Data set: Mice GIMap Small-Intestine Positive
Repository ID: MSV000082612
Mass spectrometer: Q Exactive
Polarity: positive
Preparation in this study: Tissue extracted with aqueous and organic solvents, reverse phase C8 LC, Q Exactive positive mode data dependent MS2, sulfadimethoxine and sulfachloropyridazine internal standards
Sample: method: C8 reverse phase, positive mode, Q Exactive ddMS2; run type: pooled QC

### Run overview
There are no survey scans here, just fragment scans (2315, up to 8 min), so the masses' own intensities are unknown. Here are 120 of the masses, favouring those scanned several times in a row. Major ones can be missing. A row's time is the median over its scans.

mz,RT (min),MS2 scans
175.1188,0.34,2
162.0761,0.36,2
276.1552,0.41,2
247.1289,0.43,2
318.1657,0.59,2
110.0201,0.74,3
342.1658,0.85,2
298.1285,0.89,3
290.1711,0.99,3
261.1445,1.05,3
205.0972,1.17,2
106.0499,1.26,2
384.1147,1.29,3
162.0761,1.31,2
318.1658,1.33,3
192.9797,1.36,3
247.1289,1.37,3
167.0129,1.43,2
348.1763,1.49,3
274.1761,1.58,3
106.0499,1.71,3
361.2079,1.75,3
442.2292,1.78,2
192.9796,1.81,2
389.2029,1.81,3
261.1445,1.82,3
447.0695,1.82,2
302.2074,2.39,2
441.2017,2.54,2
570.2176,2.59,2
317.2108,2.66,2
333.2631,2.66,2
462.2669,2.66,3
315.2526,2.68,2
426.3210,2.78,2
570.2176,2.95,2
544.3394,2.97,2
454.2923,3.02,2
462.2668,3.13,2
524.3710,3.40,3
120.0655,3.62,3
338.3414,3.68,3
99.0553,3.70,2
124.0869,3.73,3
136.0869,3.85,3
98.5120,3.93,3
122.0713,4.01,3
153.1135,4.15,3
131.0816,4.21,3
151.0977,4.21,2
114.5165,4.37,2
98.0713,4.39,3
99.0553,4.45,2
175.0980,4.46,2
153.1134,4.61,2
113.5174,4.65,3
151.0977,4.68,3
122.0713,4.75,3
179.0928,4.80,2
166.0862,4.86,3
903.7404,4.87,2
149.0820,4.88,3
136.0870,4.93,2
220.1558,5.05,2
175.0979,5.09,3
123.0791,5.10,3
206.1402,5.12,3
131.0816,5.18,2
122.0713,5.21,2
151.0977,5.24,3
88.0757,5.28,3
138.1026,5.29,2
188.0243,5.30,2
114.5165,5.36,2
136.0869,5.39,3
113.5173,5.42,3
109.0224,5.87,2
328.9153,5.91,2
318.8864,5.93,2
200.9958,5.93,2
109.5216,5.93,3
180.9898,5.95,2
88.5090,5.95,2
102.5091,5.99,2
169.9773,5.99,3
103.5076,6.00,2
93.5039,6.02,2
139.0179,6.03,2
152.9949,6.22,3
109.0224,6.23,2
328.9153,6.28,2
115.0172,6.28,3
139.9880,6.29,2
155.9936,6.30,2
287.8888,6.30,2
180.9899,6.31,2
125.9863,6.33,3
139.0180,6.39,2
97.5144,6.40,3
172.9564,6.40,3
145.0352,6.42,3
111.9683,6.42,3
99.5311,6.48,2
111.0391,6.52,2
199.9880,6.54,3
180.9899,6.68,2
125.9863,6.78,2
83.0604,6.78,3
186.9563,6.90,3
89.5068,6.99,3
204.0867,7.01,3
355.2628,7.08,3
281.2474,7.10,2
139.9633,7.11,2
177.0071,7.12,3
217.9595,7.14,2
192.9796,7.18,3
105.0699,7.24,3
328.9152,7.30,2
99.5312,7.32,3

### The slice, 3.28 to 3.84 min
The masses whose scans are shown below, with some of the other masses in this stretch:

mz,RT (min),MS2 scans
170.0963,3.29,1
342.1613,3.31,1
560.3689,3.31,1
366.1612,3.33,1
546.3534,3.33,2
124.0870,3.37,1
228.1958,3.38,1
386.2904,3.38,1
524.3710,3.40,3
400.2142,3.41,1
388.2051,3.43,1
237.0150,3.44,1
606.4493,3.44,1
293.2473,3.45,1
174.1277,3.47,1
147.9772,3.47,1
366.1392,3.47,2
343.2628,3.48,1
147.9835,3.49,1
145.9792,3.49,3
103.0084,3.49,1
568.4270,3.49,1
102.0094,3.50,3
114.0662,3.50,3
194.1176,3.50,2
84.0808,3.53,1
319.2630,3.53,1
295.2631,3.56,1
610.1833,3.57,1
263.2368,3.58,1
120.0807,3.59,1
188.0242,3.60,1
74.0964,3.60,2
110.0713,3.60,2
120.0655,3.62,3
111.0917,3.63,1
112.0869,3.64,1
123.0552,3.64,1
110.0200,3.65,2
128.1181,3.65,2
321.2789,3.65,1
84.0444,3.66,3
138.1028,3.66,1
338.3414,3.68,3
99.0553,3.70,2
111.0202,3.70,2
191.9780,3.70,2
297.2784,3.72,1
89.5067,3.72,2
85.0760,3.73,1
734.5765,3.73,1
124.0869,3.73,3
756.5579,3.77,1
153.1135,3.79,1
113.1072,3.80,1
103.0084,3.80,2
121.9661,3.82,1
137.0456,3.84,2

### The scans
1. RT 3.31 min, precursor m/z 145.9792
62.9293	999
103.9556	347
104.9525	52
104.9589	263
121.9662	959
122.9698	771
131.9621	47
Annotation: Reads as inorganic or metal-containing ion. Estimated probability 0.80.

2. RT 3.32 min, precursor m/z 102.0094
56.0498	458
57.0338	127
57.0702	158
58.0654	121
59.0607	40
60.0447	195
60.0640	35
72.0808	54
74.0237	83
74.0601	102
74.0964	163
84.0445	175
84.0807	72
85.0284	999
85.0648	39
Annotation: Unassigned.

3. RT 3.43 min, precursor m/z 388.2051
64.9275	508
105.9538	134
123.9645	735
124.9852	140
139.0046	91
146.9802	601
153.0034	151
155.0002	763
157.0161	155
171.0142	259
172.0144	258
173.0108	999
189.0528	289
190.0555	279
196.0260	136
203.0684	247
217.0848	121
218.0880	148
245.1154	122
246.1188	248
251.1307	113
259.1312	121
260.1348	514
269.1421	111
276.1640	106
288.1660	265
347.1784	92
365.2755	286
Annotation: No annotation.

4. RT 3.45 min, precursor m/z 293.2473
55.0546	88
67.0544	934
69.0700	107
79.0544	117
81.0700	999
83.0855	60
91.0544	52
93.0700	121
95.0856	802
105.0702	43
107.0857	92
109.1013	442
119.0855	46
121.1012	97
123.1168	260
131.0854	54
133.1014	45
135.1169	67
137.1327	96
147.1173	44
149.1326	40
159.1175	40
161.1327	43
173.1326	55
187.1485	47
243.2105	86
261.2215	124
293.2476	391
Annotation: Tentatively the lipid FA 18:3 methyl ester (C19H32O2, [M+H]+). Estimated probability 0.84.
Peaks:
293.2476 = C19H33O2+ precursor
261.2215 = C18H29O+
243.2105 = C18H27+
161.1327 = C12H17+
159.1175 = C12H15+
147.1173 = C11H15+
137.1327 = C10H17+
135.1169 = C10H15+
133.1014 = C10H13+
131.0854 = C10H11+
123.1168 = C9H15+
121.1012 = C9H13+
119.0855 = C9H11+
109.1013 = C8H13+
107.0857 = C8H11+
105.0702 = C8H9+
95.0856 = C7H11+
93.0700 = C7H9+
91.0544 = C7H7+
83.0855 = C6H11+
81.0700 = C6H9+
79.0544 = C6H7+
69.0700 = C5H9+
67.0544 = C5H7+
55.0546 = C4H7+

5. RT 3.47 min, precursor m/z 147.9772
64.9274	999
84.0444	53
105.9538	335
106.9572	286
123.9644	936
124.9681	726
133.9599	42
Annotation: Reads as inorganic or metal-containing ion. Estimated probability 0.80.

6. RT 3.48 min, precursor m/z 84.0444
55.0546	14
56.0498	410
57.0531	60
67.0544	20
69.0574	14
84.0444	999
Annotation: Best ion formula, uncertain: C4H6NO+. Possibly formed in the source. Estimated probability 0.88.
Peaks:
84.0444 = C4H6NO+ precursor
56.0498 = C3H6N+

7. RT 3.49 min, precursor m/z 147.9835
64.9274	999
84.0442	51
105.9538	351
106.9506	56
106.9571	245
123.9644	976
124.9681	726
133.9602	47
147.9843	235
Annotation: Reads as inorganic or metal-containing ion. Estimated probability 0.80.

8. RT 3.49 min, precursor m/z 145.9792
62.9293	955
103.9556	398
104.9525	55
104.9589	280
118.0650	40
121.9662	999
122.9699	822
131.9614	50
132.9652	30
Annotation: Reads as inorganic or metal-containing ion. Estimated probability 0.80.

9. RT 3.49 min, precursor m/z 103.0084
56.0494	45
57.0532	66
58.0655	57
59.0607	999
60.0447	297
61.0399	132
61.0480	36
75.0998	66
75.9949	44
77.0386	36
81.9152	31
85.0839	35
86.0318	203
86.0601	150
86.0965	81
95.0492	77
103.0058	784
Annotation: Unassigned.

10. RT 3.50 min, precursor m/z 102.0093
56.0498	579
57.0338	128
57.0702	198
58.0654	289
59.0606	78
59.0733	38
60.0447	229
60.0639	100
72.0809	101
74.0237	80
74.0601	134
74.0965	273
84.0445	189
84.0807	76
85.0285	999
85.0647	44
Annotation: No confident match or formula.

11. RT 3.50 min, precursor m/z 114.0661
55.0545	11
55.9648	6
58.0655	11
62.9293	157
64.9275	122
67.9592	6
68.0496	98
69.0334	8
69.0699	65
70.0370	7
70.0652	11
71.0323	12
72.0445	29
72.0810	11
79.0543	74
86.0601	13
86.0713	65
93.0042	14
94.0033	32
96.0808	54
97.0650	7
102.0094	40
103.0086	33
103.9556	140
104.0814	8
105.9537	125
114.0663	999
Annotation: Ion C4H8N3O+, likely [M+H]+ of C4H7N3O; structure open.

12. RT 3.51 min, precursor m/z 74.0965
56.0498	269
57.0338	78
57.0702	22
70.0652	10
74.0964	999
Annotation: Best ion formula, uncertain: C4H12N+.

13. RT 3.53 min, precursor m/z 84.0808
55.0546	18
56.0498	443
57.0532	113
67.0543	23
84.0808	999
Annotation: Ion formula C5H10N+; adduct and structure open. Estimated probability 1.00.
Peaks:
84.0808 = C5H10N+ precursor
67.0543 = C5H7+
56.0498 = C3H6N+
55.0546 = C4H7+

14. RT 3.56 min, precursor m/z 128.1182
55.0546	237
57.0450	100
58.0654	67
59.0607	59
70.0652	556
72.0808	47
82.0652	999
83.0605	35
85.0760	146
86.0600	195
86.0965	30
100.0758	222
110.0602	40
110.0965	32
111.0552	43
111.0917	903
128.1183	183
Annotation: Ion formula C6H14N3+; adduct and structure open. Estimated probability 1.00.
Peaks:
128.1183 = C6H14N3+ precursor
111.0917 = C6H11N2+
85.0760 = C4H9N2+
82.0652 = C5H8N+
72.0808 = C4H10N+
70.0652 = C4H8N+
59.0607 = C2H7N2+
58.0654 = C3H8N+
57.0450 = C2H5N2+
55.0546 = C4H7+

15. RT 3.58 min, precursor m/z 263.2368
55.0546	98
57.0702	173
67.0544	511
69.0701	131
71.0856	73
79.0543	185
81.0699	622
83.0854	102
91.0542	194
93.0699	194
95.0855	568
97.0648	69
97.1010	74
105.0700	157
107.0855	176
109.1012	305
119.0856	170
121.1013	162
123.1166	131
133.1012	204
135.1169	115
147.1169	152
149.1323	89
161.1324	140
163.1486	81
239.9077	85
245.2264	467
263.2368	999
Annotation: Ion formula C18H31O+; adduct and structure open. Estimated probability 1.00.
Peaks:
263.2368 = C18H31O+ precursor
245.2264 = C18H29+
163.1486 = C12H19+
161.1324 = C12H17+
149.1323 = C11H17+
147.1169 = C11H15+
135.1169 = C10H15+
133.1012 = C10H13+
123.1166 = C9H15+
121.1013 = C9H13+
119.0856 = C9H11+
109.1012 = C8H13+
107.0855 = C8H11+
105.0700 = C8H9+
97.1010 = C7H13+
97.0648 = C6H9O+
95.0855 = C7H11+
93.0699 = C7H9+
91.0542 = C7H7+
83.0854 = C6H11+
81.0699 = C6H9+
79.0543 = C6H7+
71.0856 = C5H11+
69.0701 = C5H9+
67.0544 = C5H7+
57.0702 = C4H9+
55.0546 = C4H7+

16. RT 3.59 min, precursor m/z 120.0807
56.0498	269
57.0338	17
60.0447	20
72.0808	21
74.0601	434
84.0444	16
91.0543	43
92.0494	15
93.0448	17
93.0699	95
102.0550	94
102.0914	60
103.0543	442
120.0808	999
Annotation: Ion formula C8H10N+; adduct and structure open. Estimated probability 1.00.
Peaks:
120.0808 = C8H10N+ precursor
103.0543 = C8H7+
93.0699 = C7H9+
91.0543 = C7H7+
56.0498 = C3H6N+

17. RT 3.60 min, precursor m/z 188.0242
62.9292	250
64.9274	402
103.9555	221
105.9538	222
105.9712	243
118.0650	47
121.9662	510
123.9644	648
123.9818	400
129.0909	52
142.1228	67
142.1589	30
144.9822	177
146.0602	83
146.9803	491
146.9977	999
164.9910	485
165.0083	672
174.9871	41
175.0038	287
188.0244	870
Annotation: Reads as iron adduct ion (FeC5H12N2O2+). Estimated probability 0.81.

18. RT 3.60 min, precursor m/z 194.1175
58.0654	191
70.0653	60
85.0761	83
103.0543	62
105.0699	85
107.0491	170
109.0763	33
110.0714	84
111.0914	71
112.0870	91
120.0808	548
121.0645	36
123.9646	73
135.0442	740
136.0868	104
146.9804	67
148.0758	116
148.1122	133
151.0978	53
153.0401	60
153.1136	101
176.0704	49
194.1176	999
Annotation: Ion formula C11H16NO2+; adduct and structure open. Estimated probability 1.00.
Peaks:
194.1176 = C11H16NO2+ precursor
148.1122 = C10H14N+
148.0758 = C9H10NO+
135.0442 = C8H7O2+
121.0645 = C8H9O+
120.0808 = C8H10N+
107.0491 = C7H7O+
105.0699 = C8H9+
103.0543 = C8H7+
70.0653 = C4H8N+
58.0654 = C3H8N+

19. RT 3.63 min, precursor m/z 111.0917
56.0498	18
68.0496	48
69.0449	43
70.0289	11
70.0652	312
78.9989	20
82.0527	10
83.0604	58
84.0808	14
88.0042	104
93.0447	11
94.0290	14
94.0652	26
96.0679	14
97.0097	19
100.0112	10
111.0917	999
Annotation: Ion formula C6H11N2+; adduct and structure open. Estimated probability 1.00.
Peaks:
111.0917 = C6H11N2+ precursor
94.0652 = C6H8N+
84.0808 = C5H10N+
83.0604 = C4H7N2+
70.0652 = C4H8N+
69.0449 = C3H5N2+
68.0496 = C4H6N+
56.0498 = C3H6N+

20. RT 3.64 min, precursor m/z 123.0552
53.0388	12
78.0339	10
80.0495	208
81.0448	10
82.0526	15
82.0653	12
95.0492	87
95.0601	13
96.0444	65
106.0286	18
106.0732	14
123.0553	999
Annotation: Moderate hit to Nicotinamide, NC(=O)c1cccnc1; C6H6N2O as [M+H]+. The formula is firmer than the structure.
Peaks:
123.0553 = C6H7N2O+ precursor
106.0286 = C6H4NO+
96.0444 = C5H6NO+
95.0601 = C5H7N2+
80.0495 = C5H6N+
78.0339 = C5H4N+
53.0388 = C4H5+

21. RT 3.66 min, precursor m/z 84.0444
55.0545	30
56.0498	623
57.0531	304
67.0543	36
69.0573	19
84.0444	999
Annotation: Ion formula C4H6NO+; adduct and structure open. Possibly formed in the source. Estimated probability 0.91.
Peaks:
84.0444 = C4H6NO+ precursor
56.0498 = C3H6N+

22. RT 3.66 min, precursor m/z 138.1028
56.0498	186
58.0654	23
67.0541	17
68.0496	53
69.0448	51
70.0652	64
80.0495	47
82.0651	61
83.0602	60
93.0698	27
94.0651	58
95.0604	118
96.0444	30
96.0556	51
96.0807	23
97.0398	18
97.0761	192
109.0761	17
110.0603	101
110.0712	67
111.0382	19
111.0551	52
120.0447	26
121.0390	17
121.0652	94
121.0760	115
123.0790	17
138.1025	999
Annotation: Ion formula C7H12N3+; adduct and structure open. Estimated probability 1.00.
Peaks:
138.1025 = C7H12N3+ precursor
121.0760 = C7H9N2+
110.0712 = C5H8N3+
109.0761 = C6H9N2+
97.0761 = C5H9N2+
96.0807 = C6H10N+
96.0556 = C4H6N3+
95.0604 = C5H7N2+
94.0651 = C6H8N+
83.0602 = C4H7N2+
82.0651 = C5H8N+
80.0495 = C5H6N+
70.0652 = C4H8N+
69.0448 = C3H5N2+
68.0496 = C4H6N+
67.0541 = C5H7+
58.0654 = C3H8N+
56.0498 = C3H6N+

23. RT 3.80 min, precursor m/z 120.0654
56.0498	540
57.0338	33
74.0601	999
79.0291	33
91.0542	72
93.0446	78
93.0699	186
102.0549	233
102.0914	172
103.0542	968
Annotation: Ion C4H10NO3+, likely [M+H]+ of C4H9NO3; structure open. Estimated probability 0.96.
Peaks:
102.0549 = C4H8NO2+
74.0601 = C3H8NO+
56.0498 = C3H6N+
Structure candidates for C4H9NO3 [M+H]+, most likely first:
threonine, CC(O)C(N)C(=O)O, p=0.43
O=C(O)CNCCO, p=0.07
not listed, p=0.50

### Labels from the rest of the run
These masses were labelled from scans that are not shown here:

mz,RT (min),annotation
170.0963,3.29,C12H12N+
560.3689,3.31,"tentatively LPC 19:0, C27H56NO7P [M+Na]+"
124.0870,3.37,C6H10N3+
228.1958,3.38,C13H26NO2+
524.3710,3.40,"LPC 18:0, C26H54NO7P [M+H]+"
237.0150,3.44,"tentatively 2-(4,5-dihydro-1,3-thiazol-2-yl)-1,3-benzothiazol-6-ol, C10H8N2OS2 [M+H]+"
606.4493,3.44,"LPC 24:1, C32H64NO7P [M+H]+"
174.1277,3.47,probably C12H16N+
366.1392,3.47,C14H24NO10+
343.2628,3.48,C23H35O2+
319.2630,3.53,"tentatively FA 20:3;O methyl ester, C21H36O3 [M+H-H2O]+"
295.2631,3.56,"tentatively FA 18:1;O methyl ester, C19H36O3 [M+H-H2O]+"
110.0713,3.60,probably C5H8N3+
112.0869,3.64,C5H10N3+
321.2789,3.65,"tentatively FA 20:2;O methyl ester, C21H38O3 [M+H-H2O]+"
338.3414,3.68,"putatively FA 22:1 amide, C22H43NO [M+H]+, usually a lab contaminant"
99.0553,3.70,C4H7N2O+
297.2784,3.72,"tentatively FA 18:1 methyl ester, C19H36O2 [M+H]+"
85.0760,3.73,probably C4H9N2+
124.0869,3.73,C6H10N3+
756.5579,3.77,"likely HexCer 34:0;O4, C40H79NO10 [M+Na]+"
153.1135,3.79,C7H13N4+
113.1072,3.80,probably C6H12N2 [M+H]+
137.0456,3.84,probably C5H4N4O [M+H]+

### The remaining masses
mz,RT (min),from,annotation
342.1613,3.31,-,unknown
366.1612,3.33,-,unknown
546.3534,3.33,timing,probably [M+Na]+ of the molecule that gives 524.3710 (LPC 18:0)
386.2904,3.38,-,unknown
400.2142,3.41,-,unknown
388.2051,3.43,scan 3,unknown
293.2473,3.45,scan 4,"tentatively FA 18:3 methyl ester, C19H32O2 [M+H]+"
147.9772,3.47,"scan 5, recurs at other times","probably an inorganic or metal-containing ion (perhaps background, or a peak's tail)"
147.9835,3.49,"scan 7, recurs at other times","probably an inorganic or metal-containing ion (perhaps background, or a peak's tail)"
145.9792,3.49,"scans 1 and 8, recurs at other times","probably an inorganic or metal-containing ion (perhaps background, or a peak's tail)"
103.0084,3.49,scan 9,unknown
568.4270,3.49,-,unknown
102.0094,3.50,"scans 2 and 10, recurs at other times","unknown (perhaps background, or a peak's tail)"
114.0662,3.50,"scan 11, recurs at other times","probably C4H7N3O [M+H]+ (perhaps background, or a peak's tail)"
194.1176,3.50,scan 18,C11H16NO2+
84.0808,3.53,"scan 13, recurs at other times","C5H10N+ (perhaps background, or a peak's tail)"
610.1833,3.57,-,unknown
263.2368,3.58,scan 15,C18H31O+
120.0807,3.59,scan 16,C8H10N+
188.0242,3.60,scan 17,probably an iron adduct ion
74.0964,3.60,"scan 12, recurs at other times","tentatively C4H12N+ (perhaps background, or a peak's tail)"
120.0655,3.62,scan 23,probably C4H9NO3 [M+H]+
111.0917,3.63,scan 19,C6H11N2+
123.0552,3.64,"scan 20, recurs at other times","tentatively Nicotinamide or an isomer, C6H6N2O [M+H]+ (perhaps background, or a peak's tail)"
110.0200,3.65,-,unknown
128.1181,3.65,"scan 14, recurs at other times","C6H14N3+ (perhaps background, or a peak's tail)"
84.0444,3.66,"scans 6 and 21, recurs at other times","tentatively C4H6NO+ (perhaps background, or a peak's tail)"
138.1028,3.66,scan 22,C7H12N3+
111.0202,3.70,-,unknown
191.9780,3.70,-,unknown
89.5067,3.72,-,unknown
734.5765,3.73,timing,probably [M+H]+ of the molecule that gives 756.5579 (likely HexCer 34:0;O4)
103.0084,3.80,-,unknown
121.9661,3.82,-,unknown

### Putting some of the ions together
- At 3.40 min, 2 masses probably come from one molecule, LPC 18:0 (C26H54NO7P): 524.3710 [M+H]+ and 546.3534 [M+Na]+.
- At 3.77 min, 2 masses probably come from one molecule, likely HexCer 34:0;O4 (C40H79NO10): 756.5579 [M+Na]+ and 734.5765 [M+H]+.